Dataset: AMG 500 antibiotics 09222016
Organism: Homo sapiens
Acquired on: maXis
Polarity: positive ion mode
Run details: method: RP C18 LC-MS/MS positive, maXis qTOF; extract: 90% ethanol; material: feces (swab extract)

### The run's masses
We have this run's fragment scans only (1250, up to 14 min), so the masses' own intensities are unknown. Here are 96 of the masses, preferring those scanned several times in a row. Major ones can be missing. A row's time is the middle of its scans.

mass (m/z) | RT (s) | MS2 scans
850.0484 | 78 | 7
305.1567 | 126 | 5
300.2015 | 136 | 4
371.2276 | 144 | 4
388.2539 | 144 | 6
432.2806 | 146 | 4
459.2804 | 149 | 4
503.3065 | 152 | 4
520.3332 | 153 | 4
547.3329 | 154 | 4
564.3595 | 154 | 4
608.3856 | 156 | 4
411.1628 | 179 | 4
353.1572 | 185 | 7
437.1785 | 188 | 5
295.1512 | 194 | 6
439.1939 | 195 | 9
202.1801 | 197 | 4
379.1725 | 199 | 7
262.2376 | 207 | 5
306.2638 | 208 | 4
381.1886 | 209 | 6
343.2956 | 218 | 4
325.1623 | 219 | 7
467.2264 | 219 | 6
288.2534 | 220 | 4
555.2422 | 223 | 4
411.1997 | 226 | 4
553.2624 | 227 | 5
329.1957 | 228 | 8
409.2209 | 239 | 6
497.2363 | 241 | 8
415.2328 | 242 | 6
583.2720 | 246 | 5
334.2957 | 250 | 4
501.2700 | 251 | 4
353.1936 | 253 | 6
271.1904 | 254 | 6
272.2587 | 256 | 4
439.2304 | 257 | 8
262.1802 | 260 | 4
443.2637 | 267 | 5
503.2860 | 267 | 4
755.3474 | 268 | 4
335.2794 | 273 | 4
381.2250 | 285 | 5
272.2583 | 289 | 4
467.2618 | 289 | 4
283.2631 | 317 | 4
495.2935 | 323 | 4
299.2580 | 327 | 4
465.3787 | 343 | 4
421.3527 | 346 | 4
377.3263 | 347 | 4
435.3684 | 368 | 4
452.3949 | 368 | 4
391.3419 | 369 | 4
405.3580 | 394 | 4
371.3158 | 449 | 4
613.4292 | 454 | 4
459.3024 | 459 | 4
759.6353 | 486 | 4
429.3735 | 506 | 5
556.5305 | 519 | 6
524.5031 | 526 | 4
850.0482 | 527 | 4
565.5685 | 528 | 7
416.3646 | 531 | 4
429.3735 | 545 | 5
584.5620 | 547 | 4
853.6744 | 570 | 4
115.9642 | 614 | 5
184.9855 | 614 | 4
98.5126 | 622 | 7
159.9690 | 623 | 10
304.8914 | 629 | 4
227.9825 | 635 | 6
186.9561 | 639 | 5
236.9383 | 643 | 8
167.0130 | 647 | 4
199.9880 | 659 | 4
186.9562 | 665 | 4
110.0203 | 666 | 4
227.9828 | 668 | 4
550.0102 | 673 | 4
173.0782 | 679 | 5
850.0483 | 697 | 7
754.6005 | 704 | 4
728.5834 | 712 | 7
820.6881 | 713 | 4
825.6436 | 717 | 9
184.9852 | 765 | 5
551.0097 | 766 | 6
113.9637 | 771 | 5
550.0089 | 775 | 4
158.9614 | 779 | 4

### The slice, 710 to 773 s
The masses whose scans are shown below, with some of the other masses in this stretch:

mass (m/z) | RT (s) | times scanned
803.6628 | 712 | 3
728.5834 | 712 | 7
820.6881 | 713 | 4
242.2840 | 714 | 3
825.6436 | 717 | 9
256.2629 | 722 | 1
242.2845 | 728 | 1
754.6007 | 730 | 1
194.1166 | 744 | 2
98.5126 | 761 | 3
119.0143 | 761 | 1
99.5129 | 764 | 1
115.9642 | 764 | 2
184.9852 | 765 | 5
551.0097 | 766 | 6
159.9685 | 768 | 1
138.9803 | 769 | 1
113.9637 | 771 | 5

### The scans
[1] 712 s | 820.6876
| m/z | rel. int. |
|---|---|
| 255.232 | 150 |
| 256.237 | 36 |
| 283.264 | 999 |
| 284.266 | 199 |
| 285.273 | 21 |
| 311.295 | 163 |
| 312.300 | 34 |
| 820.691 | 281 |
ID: [M+NH4]+ of C46H90O10; a weak lead is CCCCCCCCCCCCCCCC(=O)OCCOCCOCCOCCOCCOCCOCCOC(=O)CCCCCCCCCCCCCCC or something close to it.

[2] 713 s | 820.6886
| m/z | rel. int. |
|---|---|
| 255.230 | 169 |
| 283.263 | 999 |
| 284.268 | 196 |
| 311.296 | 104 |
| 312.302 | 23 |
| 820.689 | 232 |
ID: [M+NH4]+ of C46H90O10; a weak lead is CCCCCCCCCCCCCCCC(=O)OCCOCCOCCOCCOCCOCCOCCOC(=O)CCCCCCCCCCCCCCC or something close to it.

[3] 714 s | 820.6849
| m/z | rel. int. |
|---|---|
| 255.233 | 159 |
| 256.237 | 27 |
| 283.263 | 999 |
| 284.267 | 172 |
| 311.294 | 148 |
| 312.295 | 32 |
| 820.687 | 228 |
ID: [M+NH4]+ of C46H90O10; a weak lead is CCCCCCCCCCCCCCCC(=O)OCCOCCOCCOCCOCCOCCOCCOC(=O)CCCCCCCCCCCCCCC or something close to it.

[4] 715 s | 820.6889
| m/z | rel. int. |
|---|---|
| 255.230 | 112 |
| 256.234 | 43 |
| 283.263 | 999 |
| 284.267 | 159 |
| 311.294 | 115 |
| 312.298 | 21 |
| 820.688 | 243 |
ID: Assigned product ions: 311.294 C20H39O2+, 283.263 C18H35O2+. [M+NH4]+ of C46H90O10; a weak lead is CCCCCCCCCCCCCCCC(=O)OCCOCCOCCOCCOCCOCCOCCOC(=O)CCCCCCCCCCCCCCC or something close to it.

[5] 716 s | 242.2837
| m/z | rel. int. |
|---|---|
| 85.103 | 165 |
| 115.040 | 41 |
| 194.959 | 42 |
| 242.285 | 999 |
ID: Best ion formula, uncertain: C16H36N+. A better scan would help confirm this.

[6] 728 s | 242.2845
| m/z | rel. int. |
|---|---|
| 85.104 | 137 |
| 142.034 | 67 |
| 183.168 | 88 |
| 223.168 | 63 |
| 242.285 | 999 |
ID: The ion is C16H36N+.

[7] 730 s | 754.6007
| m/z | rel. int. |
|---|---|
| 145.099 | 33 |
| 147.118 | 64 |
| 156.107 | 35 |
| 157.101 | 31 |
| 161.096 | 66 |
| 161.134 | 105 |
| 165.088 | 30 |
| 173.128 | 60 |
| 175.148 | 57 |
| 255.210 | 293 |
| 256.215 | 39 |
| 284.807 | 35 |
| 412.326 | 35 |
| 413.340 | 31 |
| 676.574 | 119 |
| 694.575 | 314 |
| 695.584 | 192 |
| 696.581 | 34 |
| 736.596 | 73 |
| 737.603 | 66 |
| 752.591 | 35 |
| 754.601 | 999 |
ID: Fragment formulas: 694.575 C45H76NO4+, 255.210 C19H27+, 175.148 C13H19+, 161.096 C11H13O+, 157.101 C12H13+, 147.118 C11H15+. Best ion formula, uncertain: C47H80NO6+.

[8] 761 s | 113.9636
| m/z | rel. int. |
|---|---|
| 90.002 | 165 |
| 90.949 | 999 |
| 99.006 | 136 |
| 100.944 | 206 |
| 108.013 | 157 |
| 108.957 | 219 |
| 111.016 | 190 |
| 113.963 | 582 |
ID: Reads as inorganic or metal-containing ion.

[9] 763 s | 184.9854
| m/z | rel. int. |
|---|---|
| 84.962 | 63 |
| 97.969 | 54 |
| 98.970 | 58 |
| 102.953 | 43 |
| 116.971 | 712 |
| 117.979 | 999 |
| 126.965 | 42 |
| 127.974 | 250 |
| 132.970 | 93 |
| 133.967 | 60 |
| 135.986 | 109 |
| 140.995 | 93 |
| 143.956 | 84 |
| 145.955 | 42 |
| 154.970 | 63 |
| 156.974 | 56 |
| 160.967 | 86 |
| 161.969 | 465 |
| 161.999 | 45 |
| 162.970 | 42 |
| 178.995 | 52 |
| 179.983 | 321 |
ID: Reads as inorganic or metal-containing ion.

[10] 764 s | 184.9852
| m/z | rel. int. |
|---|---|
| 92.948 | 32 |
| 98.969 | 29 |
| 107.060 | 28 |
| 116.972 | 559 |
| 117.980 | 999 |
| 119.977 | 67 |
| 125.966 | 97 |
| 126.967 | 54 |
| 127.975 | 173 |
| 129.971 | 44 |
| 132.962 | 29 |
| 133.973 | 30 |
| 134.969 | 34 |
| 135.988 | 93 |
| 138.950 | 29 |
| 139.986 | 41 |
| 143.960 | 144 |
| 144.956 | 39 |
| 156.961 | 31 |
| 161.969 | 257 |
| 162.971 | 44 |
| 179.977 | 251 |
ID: Reads as inorganic or metal-containing ion.

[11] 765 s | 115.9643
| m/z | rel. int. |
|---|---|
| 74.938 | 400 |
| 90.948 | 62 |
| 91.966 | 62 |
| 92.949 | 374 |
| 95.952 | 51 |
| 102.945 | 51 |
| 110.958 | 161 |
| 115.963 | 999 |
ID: Reads as inorganic or metal-containing ion.

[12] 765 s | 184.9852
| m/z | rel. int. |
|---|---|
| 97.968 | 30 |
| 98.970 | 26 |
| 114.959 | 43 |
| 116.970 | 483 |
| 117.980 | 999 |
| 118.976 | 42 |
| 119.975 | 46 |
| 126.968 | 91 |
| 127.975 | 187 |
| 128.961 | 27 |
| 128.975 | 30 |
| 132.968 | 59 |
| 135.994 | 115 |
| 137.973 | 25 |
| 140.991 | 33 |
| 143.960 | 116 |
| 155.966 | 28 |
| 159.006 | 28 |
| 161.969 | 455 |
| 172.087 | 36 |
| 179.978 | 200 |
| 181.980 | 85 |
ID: Reads as inorganic or metal-containing ion.

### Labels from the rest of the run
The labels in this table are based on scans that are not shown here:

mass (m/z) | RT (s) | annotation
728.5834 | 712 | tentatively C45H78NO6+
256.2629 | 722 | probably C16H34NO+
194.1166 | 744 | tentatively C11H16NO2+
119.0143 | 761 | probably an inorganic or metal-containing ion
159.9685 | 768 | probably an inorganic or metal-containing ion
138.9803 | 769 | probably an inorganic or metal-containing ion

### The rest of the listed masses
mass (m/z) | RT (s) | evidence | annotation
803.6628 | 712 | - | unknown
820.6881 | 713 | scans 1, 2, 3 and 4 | tentatively CCCCCCCCCCCCCCCC(=O)OCCOCCOCCOCCOCCOCCOCCOC(=O)CCCCCCCCCCCCCCC or an isomer, C46H90O10 [M+NH4]+, usually a lab contaminant
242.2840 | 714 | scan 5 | tentatively C16H36N+
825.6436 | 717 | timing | probably [M+Na]+ of the molecule that gives 820.6881 (C46H90O10), usually a lab contaminant
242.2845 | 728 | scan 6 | probably C16H36N+
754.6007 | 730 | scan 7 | tentatively C47H80NO6+
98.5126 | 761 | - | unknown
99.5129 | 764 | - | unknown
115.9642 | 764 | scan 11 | probably an inorganic or metal-containing ion
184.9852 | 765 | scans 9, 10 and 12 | probably an inorganic or metal-containing ion
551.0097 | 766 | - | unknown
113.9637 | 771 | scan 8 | probably an inorganic or metal-containing ion

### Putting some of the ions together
- At 713 s, 2 masses probably come from one molecule, tentatively CCCCCCCCCCCCCCCC(=O)OCCOCCOCCOCCOCCOCCOCCOC(=O)CCCCCCCCCCCCCCC or an isomer (C46H90O10), usually a lab contaminant: 820.6881 [M+NH4]+ and 825.6436 [M+Na]+.